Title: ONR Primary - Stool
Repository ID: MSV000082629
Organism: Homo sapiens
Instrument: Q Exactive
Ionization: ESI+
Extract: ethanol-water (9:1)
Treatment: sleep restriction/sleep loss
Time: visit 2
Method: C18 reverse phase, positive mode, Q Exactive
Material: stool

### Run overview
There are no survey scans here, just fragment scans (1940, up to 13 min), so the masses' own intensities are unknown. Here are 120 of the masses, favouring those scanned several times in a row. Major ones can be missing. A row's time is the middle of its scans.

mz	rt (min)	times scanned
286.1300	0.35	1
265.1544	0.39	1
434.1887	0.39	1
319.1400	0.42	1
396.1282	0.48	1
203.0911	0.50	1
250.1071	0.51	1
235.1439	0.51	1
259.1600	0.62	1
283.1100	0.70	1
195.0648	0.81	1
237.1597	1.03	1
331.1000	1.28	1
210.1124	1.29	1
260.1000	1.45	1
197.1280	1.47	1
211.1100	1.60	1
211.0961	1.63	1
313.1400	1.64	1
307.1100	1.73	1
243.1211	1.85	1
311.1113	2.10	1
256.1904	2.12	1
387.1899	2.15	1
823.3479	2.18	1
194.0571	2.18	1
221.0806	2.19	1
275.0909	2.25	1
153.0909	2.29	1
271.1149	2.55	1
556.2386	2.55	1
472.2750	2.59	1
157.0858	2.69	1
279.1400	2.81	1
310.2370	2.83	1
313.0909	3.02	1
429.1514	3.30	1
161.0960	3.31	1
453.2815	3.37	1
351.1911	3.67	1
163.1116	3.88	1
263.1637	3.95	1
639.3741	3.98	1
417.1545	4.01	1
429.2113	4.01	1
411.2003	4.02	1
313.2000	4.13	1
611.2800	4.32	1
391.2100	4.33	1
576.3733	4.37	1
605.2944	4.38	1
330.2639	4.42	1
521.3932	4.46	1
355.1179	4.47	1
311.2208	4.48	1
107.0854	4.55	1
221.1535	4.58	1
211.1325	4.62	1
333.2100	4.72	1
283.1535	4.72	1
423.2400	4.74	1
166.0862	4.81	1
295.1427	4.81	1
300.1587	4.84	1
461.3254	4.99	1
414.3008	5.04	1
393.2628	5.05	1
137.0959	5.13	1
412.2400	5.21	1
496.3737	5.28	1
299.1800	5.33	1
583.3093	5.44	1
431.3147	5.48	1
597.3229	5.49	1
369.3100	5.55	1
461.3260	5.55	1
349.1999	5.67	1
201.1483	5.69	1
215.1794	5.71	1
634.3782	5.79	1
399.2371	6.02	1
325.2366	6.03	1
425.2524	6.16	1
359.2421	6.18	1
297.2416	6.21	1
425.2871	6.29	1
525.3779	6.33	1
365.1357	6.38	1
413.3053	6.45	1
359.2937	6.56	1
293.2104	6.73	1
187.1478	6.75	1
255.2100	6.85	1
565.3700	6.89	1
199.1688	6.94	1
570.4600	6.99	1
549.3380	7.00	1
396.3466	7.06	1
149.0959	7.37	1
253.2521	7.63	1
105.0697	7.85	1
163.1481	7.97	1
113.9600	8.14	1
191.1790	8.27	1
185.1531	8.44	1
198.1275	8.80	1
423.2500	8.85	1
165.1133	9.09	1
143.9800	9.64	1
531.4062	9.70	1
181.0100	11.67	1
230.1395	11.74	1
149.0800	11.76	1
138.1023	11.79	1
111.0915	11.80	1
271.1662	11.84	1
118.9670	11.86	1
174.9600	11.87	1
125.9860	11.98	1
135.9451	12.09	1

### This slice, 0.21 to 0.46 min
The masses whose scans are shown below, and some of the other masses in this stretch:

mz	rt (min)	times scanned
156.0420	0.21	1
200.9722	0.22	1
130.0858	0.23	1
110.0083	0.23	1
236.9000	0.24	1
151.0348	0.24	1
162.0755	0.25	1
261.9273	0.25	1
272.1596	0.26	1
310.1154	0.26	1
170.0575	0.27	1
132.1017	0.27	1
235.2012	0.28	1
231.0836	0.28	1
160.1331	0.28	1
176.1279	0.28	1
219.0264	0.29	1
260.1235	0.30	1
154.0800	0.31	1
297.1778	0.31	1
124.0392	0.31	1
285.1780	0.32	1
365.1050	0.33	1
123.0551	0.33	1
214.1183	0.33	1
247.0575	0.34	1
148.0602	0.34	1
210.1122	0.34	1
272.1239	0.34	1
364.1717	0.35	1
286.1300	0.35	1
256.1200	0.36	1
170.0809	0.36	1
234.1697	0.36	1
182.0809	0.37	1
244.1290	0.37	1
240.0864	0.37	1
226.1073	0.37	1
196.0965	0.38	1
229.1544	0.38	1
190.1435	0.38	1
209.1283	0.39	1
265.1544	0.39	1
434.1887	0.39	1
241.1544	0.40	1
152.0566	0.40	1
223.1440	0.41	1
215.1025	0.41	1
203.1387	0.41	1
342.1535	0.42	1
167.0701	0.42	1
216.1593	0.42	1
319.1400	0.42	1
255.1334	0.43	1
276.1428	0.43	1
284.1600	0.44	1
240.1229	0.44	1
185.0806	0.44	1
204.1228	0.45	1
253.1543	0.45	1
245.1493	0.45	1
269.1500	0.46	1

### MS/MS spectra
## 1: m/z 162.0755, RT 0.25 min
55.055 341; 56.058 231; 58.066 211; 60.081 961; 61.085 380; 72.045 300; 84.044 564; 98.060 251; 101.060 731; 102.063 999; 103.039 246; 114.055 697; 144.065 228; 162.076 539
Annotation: Composition C6H12NO4+; not identified further.
Annotated peaks:
  162.076 = precursor
  144.065 = C6H10NO3+ loss of H2O
  114.055 = C5H8NO2+ loss of CH4O2
  103.039 = C4H7O3+ loss of C2H5NO
  101.060 = C5H9O2+ loss of CH3NO2
  98.060 = C5H8NO+ loss of CH2O2 + H2O
  84.044 = C4H6NO+ loss of C2H6O3
  72.045 = C3H6NO+ loss of C3H6O3
  60.081 = C3H10N+ loss of C3H2O4
  58.066 = C3H8N+ loss of C3H4O4
  55.055 = C4H7+ loss of C2H5NO4
Structure candidates for C6H13NO5 [M+H-H2O]+, most likely first:
  Glucosamine, NC1C(O)OC(CO)C(O)C1O: 0.11
  2-amino-6-(hydroxymethyl)oxane-3,4,5-triol, NC1OC(CO)C(O)C(O)C1O: 0.09
  3-amino-3-deoxy-glucopyranose, NC1C(O)C(O)OC(CO)C1O: 0.04
  something else: 0.76

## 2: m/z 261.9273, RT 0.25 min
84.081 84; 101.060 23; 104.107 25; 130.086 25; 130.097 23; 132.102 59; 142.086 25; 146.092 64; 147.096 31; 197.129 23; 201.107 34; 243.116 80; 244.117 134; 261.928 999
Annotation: No confident formula. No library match.

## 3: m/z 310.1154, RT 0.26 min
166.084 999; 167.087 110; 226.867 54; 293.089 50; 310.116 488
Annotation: Best ion formula, uncertain: C12H21KN3O4+. Another ion of the same compound would help confirm this.

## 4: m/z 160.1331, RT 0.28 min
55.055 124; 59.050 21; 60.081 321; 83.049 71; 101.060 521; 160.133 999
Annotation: Composition C8H18NO2+; not identified further.
Annotated peaks:
  160.133 = precursor
  101.060 = C5H9O2+ loss of C3H9N
  83.049 = C5H7O+
  60.081 = C3H10N+ loss of C5H8O2
  59.050 = C3H7O+ loss of C5H11NO
  55.055 = C4H7+ loss of C4H11NO2

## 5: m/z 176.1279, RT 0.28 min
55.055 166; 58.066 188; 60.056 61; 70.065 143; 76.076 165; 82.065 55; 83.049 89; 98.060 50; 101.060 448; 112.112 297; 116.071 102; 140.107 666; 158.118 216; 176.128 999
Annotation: Tentatively 5-(2-hydroxypropylamino)pentanoic acid, CC(O)CNCCCCC(=O)O (C8H17NO3, [M+H]+).
Annotated peaks:
  176.128 = precursor
  158.118 = C8H16NO2+ loss of H2O
  140.107 = C8H14NO+ loss of 2 H2O
  116.071 = C5H10NO2+ loss of C3H8O
  112.112 = C7H14N+ loss of CH2O2 + H2O
  101.060 = C5H9O2+ loss of C3H9NO
  98.060 = C5H8NO+
  83.049 = C5H7O+
  82.065 = C5H8N+
  76.076 = C3H10NO+ loss of C5H8O2
  70.065 = C4H8N+ loss of C4H10O3
  58.066 = C3H8N+ loss of C5H10O3
  55.055 = C4H7+ loss of C4H11NO3
Structure candidates for C8H17NO3 [M+H]+, most likely first:
  5-(2-hydroxypropylamino)pentanoic acid, CC(O)CNCCCCC(=O)O: 0.61
  5-(3-hydroxypropylamino)pentanoic acid, O=C(O)CCCCNCCCO: 0.09
  something else: 0.30

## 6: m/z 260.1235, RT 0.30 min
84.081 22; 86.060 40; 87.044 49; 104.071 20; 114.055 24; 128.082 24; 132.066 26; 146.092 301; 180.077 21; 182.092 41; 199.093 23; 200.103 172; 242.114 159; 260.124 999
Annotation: Composition C10H18N3O5+; not identified further.
Annotated peaks:
  260.124 = precursor
  242.114 = C10H16N3O4+ loss of H2O
  200.103 = C8H14N3O3+ loss of C2H4O2
  182.092 = C8H12N3O2+ loss of C2H6O3
  180.077 = C8H10N3O2+
  146.092 = C5H12N3O2+ loss of C5H6O3
  132.066 = C5H10NO3+ loss of C5H8N2O2
  128.082 = C5H10N3O+ loss of C5H8O4
  114.055 = C5H8NO2+ loss of C5H10N2O3
  104.071 = C4H10NO2+ loss of C6H8N2O3
  87.044 = C4H7O2+ loss of C6H11N3O3
  86.060 = C4H8NO+ loss of C6H10N2O4
  84.081 = C5H10N+ loss of C5H8N2O5

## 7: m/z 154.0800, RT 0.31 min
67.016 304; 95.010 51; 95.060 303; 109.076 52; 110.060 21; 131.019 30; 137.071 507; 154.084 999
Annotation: No confident formula. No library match.

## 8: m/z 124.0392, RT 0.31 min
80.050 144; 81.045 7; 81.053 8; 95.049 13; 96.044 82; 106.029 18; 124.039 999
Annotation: Composition C6H6NO2+; not identified further. Likely class: Pyridines and derivatives.
Annotated peaks:
  124.039 = precursor
  106.029 = C6H4NO+ loss of H2O
  96.044 = C5H6NO+ loss of CO
  80.050 = C5H6N+ loss of CO2

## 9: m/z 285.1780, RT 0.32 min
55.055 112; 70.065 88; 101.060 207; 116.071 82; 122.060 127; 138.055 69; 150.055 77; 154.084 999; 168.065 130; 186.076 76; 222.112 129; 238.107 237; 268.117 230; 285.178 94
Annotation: Low-mass fragments fit 116.071 C5H10NO2+, 101.060 C5H9O2+, 70.065 C4H8N+, 55.055 C4H7+. No confident formula. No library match.

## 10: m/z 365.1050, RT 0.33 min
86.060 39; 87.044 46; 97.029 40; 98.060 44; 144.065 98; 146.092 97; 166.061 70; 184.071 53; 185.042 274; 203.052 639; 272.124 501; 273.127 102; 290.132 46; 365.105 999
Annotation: Ion C12H22NaO11+, likely [M+Na]+ of C12H22O11; structure open.
Annotated peaks:
  365.105 = precursor
  203.052 = C6H12NaO6+ loss of C6H10O5
  185.042 = C6H10NaO5+ loss of C6H12O6
  97.029 = C5H5O2+
  87.044 = C4H7O2+

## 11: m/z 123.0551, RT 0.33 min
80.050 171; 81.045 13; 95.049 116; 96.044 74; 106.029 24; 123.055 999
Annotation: Best structure, with high confidence: Nicotinamide, NC(=O)c1cccnc1 (C6H6N2O, [M+H]+). Likely class: Pyridines and derivatives.
Annotated peaks:
  123.055 = precursor
  106.029 = C6H4NO+ loss of NH3
  96.044 = C5H6NO+ loss of HCN
  81.045 = C4H5N2+ loss of C2H2O
  80.050 = C5H6N+ loss of HNCO
Structure candidates for C6H6N2O [M+H]+, most likely first:
  Nicotinamide, NC(=O)c1cccnc1: 0.93
  something else: 0.07

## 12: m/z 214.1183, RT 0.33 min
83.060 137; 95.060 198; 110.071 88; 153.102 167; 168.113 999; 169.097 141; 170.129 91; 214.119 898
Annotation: Composition C9H16N3O3+; not identified further. Likely class: Carboxylic acids and derivatives.
Annotated peaks:
  214.119 = precursor
  170.129 = C8H16N3O+ loss of CO2
  169.097 = C8H13N2O2+ loss of CH3NO
  168.113 = C8H14N3O+ loss of CH2O2
  153.102 = C8H13N2O+ loss of CH3NO2
  110.071 = C5H8N3+ loss of C4H8O3
  95.060 = C5H7N2+ loss of C4H9NO3
  83.060 = C4H7N2+ loss of C5H9NO3

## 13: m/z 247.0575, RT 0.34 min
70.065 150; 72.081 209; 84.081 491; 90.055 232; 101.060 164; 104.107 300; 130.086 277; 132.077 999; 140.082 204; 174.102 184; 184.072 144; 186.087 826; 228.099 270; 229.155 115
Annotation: Low-mass fragments fit 140.082 C6H10N3O+, 130.086 C6H12NO2+, 101.060 C5H9O2+, 90.055 C3H8NO2+, 84.081 C5H10N+, 72.081 C4H10N+, 70.065 C4H8N+. No confident formula. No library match.

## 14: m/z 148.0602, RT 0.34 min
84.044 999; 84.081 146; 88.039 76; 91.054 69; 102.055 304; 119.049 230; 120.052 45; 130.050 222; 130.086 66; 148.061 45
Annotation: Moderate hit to glutamic acid, NC(CCC(=O)O)C(=O)O; C5H9NO4 as [M+H]+. The formula is firmer than the structure.
Annotated peaks:
  148.061 = precursor
  130.050 = C5H8NO3+ loss of H2O
  102.055 = C4H8NO2+ loss of CH2O2
  84.044 = C4H6NO+ loss of CH2O2 + H2O

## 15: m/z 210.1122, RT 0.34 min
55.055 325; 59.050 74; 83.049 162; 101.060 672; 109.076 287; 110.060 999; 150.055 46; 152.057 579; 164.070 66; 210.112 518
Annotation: Composition C11H16NO3+; not identified further.
Annotated peaks:
  210.112 = precursor
  164.070 = C9H10NO2+ loss of C2H6O
  150.055 = C8H8NO2+ loss of C3H8O
  110.060 = C6H8NO+ loss of C5H8O2
  101.060 = C5H9O2+ loss of C6H7NO
  83.049 = C5H7O+ loss of C6H9NO2
  59.050 = C3H7O+ loss of C8H9NO2
  55.055 = C4H7+ loss of C7H9NO3
Structure candidates for C11H15NO3 [M+H]+, most likely first:
  5-(4-methyl-2-oxo-1-pyridinyl)pentanoic acid, Cc1ccn(CCCCC(=O)O)c(=O)c1: 0.06
  5-(3-methyl-2-oxo-1-pyridinyl)pentanoic acid, Cc1cccn(CCCCC(=O)O)c1=O: 0.04
  something else: 0.90

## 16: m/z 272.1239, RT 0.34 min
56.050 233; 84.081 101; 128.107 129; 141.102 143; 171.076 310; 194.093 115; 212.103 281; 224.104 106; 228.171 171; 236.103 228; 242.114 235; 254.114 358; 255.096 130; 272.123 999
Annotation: Composition C11H18N3O5+; not identified further.
Annotated peaks:
  272.123 = precursor
  255.096 = C11H15N2O5+ loss of NH3
  254.114 = C11H16N3O4+ loss of H2O
  242.114 = C10H16N3O4+ loss of CH2O
  236.103 = C11H14N3O3+ loss of 2 H2O
  212.103 = C9H14N3O3+ loss of C2H4O2
  194.093 = C9H12N3O2+ loss of C2H6O3
  171.076 = C7H11N2O3+ loss of C4H7NO2
  141.102 = C7H13N2O+ loss of C4H5NO4
  128.107 = C7H14NO+ loss of C4H4N2O4
  84.081 = C5H10N+ loss of C6H8N2O5
  56.050 = C3H6N+

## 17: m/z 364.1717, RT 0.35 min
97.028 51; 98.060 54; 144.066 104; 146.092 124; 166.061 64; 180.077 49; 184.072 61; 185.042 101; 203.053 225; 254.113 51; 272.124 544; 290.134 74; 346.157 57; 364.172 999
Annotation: Low-mass fragments fit 146.092 C5H12N3O2+, 144.066 C6H10NO3+, 98.060 C5H8NO+, 97.028 C5H5O2+. No confident formula. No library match.

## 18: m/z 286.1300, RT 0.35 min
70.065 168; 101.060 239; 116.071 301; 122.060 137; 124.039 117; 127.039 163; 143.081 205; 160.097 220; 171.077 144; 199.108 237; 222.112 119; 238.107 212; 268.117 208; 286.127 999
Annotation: Low-mass fragments fit 160.097 C7H14NO3+, 143.081 C6H11N2O2+, 127.039 C6H7O3+, 124.039 C6H6NO2+, 122.060 C7H8NO+, 116.071 C5H10NO2+, 101.060 C5H9O2+, 70.065 C4H8N+. No confident formula. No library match.

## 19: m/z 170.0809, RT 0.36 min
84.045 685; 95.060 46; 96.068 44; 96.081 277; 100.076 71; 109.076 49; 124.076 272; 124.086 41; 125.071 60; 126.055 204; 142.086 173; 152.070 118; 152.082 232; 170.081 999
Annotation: Composition C8H12NO3+; not identified further.
Annotated peaks:
  170.081 = precursor
  152.070 = C8H10NO2+ loss of H2O
  142.086 = C7H12NO2+ loss of CO
  126.055 = C6H8NO2+ loss of C2H4O
  124.076 = C7H10NO+ loss of CH2O2
  100.076 = C5H10NO+ loss of C3H2O2
  96.081 = C6H10N+ loss of C2H2O3
  84.045 = C4H6NO+ loss of C4H6O2

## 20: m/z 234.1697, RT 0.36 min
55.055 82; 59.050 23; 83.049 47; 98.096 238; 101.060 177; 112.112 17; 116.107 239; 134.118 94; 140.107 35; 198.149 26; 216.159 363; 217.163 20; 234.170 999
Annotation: Ion C11H24NO4+, likely [M+H]+ of C11H23NO4; structure open.
Annotated peaks:
  234.170 = precursor
  216.159 = C11H22NO3+ loss of H2O
  198.149 = C11H20NO2+ loss of 2 H2O
  140.107 = C8H14NO+
  134.118 = C6H16NO2+ loss of C5H8O2
  116.107 = C6H14NO+ loss of C5H10O3
  112.112 = C7H14N+ loss of C4H10O4
  101.060 = C5H9O2+ loss of C6H15NO2
  98.096 = C6H12N+ loss of C5H12O4
  83.049 = C5H7O+
  59.050 = C3H7O+ loss of C8H17NO3
  55.055 = C4H7+ loss of C7H17NO4
Structure candidates for C11H23NO4 [M+H]+, most likely first:
  CC(O)CN(CCCCC(=O)O)CC(C)O (in silico): 0.11
  something else: 0.89

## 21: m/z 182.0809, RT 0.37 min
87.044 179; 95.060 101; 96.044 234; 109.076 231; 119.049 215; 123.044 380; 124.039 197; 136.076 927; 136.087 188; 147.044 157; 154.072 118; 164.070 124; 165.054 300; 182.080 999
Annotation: Composition C9H12NO3+; not identified further.
Annotated peaks:
  182.080 = precursor
  165.054 = C9H9O3+ loss of NH3
  164.070 = C9H10NO2+ loss of H2O
  147.044 = C9H7O2+ loss of H2O + NH3
  136.076 = C8H10NO+ loss of CH2O2
  124.039 = C6H6NO2+ loss of C3H6O
  123.044 = C7H7O2+ loss of C2H5NO
  119.049 = C8H7O+ loss of CH5NO2
  96.044 = C5H6NO+ loss of C4H6O2
  87.044 = C4H7O2+ loss of C5H5NO

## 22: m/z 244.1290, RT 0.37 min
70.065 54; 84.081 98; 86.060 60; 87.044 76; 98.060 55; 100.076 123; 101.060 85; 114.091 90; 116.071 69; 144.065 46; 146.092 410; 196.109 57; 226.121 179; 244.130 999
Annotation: Best ion formula, uncertain: C10H18N3O4+. This scan alone may not settle the call.
Annotated peaks:
  244.130 = precursor
  196.109 = C9H14N3O2+ loss of CH4O2
  146.092 = C5H12N3O2+ loss of C5H6O2
  144.065 = C6H10NO3+ loss of C4H8N2O
  116.071 = C5H10NO2+ loss of C5H8N2O2
  114.091 = C6H12NO+ loss of C4H6N2O3
  101.060 = C5H9O2+ loss of C5H9N3O2
  100.076 = C5H10NO+ loss of C5H8N2O3
  98.060 = C5H8NO+ loss of C5H10N2O3
  87.044 = C4H7O2+ loss of C6H11N3O2
  86.060 = C4H8NO+ loss of C6H10N2O3
  84.081 = C5H10N+ loss of C5H8N2O4
  70.065 = C4H8N+ loss of C6H10N2O4

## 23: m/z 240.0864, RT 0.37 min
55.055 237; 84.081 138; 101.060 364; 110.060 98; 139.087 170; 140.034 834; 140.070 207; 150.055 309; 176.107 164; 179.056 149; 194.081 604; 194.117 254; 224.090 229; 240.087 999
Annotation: Ion C11H14NO5+, likely [M+H]+ of C11H13NO5; structure open.
Annotated peaks:
  240.087 = precursor
  194.081 = C10H12NO3+ loss of CH2O2
  150.055 = C8H8NO2+ loss of C3H6O3
  140.070 = C7H10NO2+ loss of C4H4O3
  140.034 = C6H6NO3+ loss of C5H8O2
  110.060 = C6H8NO+ loss of C5H6O4
  101.060 = C5H9O2+ loss of C6H5NO3
  84.081 = C5H10N+ loss of C6H4O5
  55.055 = C4H7+ loss of C7H7NO5

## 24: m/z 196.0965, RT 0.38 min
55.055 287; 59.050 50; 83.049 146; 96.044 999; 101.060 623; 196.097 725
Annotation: Composition C10H14NO3+; not identified further.
Annotated peaks:
  196.097 = precursor
  101.060 = C5H9O2+ loss of C5H5NO
  96.044 = C5H6NO+ loss of C5H8O2
  83.049 = C5H7O+ loss of C5H7NO2
  59.050 = C3H7O+ loss of C7H7NO2
  55.055 = C4H7+ loss of C6H7NO3

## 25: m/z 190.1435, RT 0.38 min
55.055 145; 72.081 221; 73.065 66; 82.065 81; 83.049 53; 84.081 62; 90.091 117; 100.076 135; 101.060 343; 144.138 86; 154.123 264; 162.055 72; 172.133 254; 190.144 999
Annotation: Ion C9H20NO3+, likely [M+H]+ of C9H19NO3; structure open.
Annotated peaks:
  190.144 = precursor
  172.133 = C9H18NO2+ loss of H2O
  154.123 = C9H16NO+ loss of 2 H2O
  144.138 = C8H18NO+ loss of CH2O2
  101.060 = C5H9O2+ loss of C4H11NO
  100.076 = C5H10NO+ loss of C4H10O2
  90.091 = C4H12NO+ loss of C5H8O2
  84.081 = C5H10N+ loss of C4H10O3
  83.049 = C5H7O+
  82.065 = C5H8N+
  73.065 = C4H9O+ loss of C5H11NO2
  72.081 = C4H10N+ loss of C5H10O3
  55.055 = C4H7+ loss of C5H13NO3
Structure candidates for C9H19NO3 [M+H]+, most likely first:
  CC(O)C(C)NCCCCC(=O)O (in silico): 0.08
  5-(4-hydroxybutylamino)pentanoic acid, O=C(O)CCCCNCCCCO: 0.07
  something else: 0.85

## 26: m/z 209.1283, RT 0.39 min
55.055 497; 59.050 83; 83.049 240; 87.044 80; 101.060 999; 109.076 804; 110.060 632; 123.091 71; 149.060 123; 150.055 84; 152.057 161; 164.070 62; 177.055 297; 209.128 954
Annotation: Best ion formula, uncertain: C11H17N2O2+.
Annotated peaks:
  209.128 = precursor
  164.070 = C9H10NO2+ loss of C2H7N
  150.055 = C8H8NO2+ loss of C3H9N
  149.060 = C9H9O2+ loss of C2H8N2
  123.091 = C7H11N2+ loss of C4H6O2
  110.060 = C6H8NO+ loss of C5H9NO
  109.076 = C6H9N2+ loss of C5H8O2
  101.060 = C5H9O2+ loss of C6H8N2
  87.044 = C4H7O2+ loss of C7H10N2
  83.049 = C5H7O+ loss of C6H10N2O
  59.050 = C3H7O+ loss of C8H10N2O
  55.055 = C4H7+ loss of C7H10N2O2

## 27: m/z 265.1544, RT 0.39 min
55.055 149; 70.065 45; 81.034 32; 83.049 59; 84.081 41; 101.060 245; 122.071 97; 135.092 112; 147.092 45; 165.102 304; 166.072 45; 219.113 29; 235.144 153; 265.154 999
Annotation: Best ion formula, uncertain: C14H21N2O3+. This scan alone may not settle the call.
Annotated peaks:
  265.154 = precursor
  235.144 = C13H19N2O2+ loss of CH2O
  219.113 = C12H15N2O2+ loss of C2H6O
  165.102 = C9H13N2O+ loss of C5H8O2
  147.092 = C9H11N2+ loss of C5H10O3
  135.092 = C8H11N2+ loss of C6H10O3
  101.060 = C5H9O2+ loss of C9H12N2O
  84.081 = C5H10N+ loss of C9H11NO3
  83.049 = C5H7O+ loss of C9H14N2O2
  81.034 = C5H5O+ loss of C9H16N2O2
  70.065 = C4H8N+ loss of C10H13NO3
  55.055 = C4H7+

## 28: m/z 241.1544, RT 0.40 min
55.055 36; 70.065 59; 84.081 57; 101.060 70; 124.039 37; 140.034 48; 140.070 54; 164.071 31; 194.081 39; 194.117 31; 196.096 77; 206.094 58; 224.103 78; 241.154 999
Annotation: Best ion formula, uncertain: C12H21N2O3+.
Annotated peaks:
  241.154 = precursor
  196.096 = C10H14NO3+ loss of C2H7N
  194.117 = C11H16NO2+ loss of CH5NO
  164.071 = C9H10NO2+
  140.070 = C7H10NO2+ loss of C5H11NO
  140.034 = C6H6NO3+ loss of C6H15N
  124.039 = C6H6NO2+ loss of C6H15NO
  101.060 = C5H9O2+ loss of C7H12N2O
  84.081 = C5H10N+ loss of C7H11NO3
  70.065 = C4H8N+ loss of C8H13NO3
  55.055 = C4H7+ loss of C8H14N2O3

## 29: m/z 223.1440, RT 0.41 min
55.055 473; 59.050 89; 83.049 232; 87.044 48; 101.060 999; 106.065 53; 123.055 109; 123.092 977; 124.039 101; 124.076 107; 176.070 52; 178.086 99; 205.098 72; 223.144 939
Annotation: Composition C12H19N2O2+; not identified further. This scan alone may not settle the call.
Annotated peaks:
  223.144 = precursor
  178.086 = C10H12NO2+ loss of C2H7N
  124.076 = C7H10NO+ loss of C5H9NO
  124.039 = C6H6NO2+ loss of C6H13N
  123.092 = C7H11N2+ loss of C5H8O2
  123.055 = C6H7N2O+ loss of C6H12O
  106.065 = C7H8N+ loss of C5H11NO2
  101.060 = C5H9O2+ loss of C7H10N2
  87.044 = C4H7O2+ loss of C8H12N2
  83.049 = C5H7O+ loss of C7H12N2O
  59.050 = C3H7O+ loss of C9H12N2O
  55.055 = C4H7+ loss of C8H12N2O2

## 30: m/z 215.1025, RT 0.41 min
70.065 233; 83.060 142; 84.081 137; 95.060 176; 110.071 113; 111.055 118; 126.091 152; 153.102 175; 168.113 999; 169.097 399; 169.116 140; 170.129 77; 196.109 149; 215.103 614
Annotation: Composition C9H15N2O4+; not identified further. Likely class: Carboxylic acids and derivatives.
Annotated peaks:
  215.103 = precursor
  169.097 = C8H13N2O2+ loss of CH2O2
  153.102 = C8H13N2O+ loss of CH2O3
  126.091 = C7H12NO+ loss of C2H3NO3
  111.055 = C5H7N2O+ loss of C4H8O3
  95.060 = C5H7N2+ loss of C4H8O4
  84.081 = C5H10N+ loss of C4H5NO4
  83.060 = C4H7N2+ loss of C5H8O4
  70.065 = C4H8N+ loss of C5H7NO4

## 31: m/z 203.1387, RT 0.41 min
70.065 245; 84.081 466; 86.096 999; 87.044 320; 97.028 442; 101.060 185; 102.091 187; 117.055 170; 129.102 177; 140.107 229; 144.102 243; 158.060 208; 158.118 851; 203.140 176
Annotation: Composition C9H19N2O3+; not identified further.
Annotated peaks:
  203.140 = precursor
  158.118 = C8H16NO2+ loss of CH3NO
  144.102 = C7H14NO2+ loss of C2H5NO
  140.107 = C8H14NO+ loss of CH5NO2
  129.102 = C6H13N2O+ loss of C3H6O2
  117.055 = C5H9O3+ loss of C4H10N2
  102.091 = C5H12NO+ loss of C4H7NO2
  101.060 = C5H9O2+ loss of C4H10N2O
  97.028 = C5H5O2+
  87.044 = C4H7O2+ loss of C5H12N2O
  86.096 = C5H12N+ loss of C4H7NO3
  84.081 = C5H10N+ loss of C4H9NO3
  70.065 = C4H8N+ loss of C5H11NO3

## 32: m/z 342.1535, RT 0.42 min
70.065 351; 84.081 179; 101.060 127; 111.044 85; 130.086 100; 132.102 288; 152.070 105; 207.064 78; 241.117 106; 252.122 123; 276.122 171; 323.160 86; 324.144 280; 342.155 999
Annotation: C16H24NO7+ fits the precursor's mass; [M+H]+ of C16H23NO7. Structure not assigned.
Annotated peaks:
  342.155 = precursor
  324.144 = C16H22NO6+ loss of H2O
  276.122 = C15H18NO4+
  252.122 = C13H18NO4+ loss of C3H6O3
  207.064 = C11H11O4+ loss of C5H13NO3
  152.070 = C8H10NO2+ loss of C8H14O5
  132.102 = C6H14NO2+
  130.086 = C6H12NO2+
  111.044 = C6H7O2+
  101.060 = C5H9O2+
  84.081 = C5H10N+
  70.065 = C4H8N+

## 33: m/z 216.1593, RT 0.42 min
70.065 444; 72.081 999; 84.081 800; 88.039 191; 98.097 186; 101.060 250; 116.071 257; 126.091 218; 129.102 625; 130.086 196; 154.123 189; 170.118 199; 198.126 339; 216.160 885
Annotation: Ion C11H22NO3+, likely [M+H]+ of C11H21NO3; structure open.
Annotated peaks:
  216.160 = precursor
  170.118 = C9H16NO2+ loss of C2H6O
  154.123 = C9H16NO+ loss of C2H6O2
  130.086 = C6H12NO2+ loss of C5H10O
  126.091 = C7H12NO+ loss of C4H10O2
  116.071 = C5H10NO2+ loss of C6H12O
  101.060 = C5H9O2+ loss of C6H13NO
  98.097 = C6H12N+ loss of C5H10O3
  88.039 = C3H6NO2+ loss of C8H16O
  84.081 = C5H10N+ loss of C6H12O3
  72.081 = C4H10N+ loss of C7H12O3
  70.065 = C4H8N+ loss of C7H14O3

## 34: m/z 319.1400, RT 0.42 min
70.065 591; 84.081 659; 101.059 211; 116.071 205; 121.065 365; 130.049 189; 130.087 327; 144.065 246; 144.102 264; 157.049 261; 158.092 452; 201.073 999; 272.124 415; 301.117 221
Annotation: Low-mass fragments fit 158.092 C6H12N3O2+, 144.102 C7H14NO2+, 144.065 C6H10NO3+, 130.087 C6H12NO2+, 130.049 C5H8NO3+, 121.065 C8H9O+, 116.071 C5H10NO2+, 101.059 C5H9O2+, 84.081 C5H10N+, 70.065 C4H8N+. No confident formula. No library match.

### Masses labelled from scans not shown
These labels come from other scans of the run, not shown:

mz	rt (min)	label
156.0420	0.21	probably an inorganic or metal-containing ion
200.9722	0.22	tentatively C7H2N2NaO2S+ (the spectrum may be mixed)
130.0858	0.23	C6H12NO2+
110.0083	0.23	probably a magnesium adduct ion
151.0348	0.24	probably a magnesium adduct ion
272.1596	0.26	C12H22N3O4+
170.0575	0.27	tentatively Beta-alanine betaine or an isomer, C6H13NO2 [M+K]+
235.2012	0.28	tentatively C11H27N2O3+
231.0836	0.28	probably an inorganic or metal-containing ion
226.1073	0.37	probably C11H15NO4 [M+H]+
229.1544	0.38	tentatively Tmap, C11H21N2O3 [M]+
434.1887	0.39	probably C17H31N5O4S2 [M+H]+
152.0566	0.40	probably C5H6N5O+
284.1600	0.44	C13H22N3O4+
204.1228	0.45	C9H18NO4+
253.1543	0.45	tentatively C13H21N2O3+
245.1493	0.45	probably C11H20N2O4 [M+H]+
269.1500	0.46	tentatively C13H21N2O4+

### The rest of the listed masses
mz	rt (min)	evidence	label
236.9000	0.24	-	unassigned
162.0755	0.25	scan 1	C6H12NO4+
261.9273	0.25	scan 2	unassigned
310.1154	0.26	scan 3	tentatively C12H21KN3O4+
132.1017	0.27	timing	probably [M+H]+ of the molecule that gives 170.0575 (tentatively Beta-alanine betaine or an isomer)
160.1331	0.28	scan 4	C8H18NO2+
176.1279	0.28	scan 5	tentatively 5-(2-hydroxypropylamino)pentanoic acid, C8H17NO3 [M+H]+
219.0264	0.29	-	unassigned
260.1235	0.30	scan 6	C10H18N3O5+
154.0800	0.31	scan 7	unassigned
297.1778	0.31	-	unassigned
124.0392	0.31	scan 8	C6H6NO2+
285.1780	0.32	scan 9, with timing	probably [2M+Na]+ of the molecule that gives 170.0575 (tentatively Beta-alanine betaine or an isomer)
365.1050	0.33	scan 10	probably C12H22O11 [M+Na]+
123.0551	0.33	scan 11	Nicotinamide, C6H6N2O [M+H]+
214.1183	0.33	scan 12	C9H16N3O3+
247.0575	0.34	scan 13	unassigned
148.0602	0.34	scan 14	tentatively glutamic acid or an isomer, C5H9NO4 [M+H]+
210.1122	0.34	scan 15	C11H16NO3+
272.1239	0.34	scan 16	C11H18N3O5+
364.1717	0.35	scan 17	unassigned
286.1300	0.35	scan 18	unassigned
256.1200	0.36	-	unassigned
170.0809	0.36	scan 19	C8H12NO3+
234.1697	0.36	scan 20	probably C11H23NO4 [M+H]+
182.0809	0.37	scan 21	C9H12NO3+
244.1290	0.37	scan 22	tentatively C10H18N3O4+
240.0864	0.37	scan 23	probably C11H13NO5 [M+H]+
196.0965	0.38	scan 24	C10H14NO3+
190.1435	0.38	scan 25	probably C9H19NO3 [M+H]+
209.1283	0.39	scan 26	tentatively C11H17N2O2+
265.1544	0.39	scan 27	tentatively C14H21N2O3+
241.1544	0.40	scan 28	tentatively C12H21N2O3+
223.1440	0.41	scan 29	probably C12H19N2O2+
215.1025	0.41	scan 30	C9H15N2O4+
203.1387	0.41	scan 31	C9H19N2O3+
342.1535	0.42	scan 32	probably C16H23NO7 [M+H]+
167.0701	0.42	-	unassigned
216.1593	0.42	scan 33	probably C11H21NO3 [M+H]+
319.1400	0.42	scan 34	unassigned
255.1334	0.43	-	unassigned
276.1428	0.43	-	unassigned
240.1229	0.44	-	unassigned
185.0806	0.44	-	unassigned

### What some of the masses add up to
- At 0.27 min, 3 masses probably come from one molecule, tentatively Beta-alanine betaine or an isomer (C6H13NO2): 170.0575 [M+K]+, 132.1017 [M+H]+ and 285.1780 [2M+Na]+.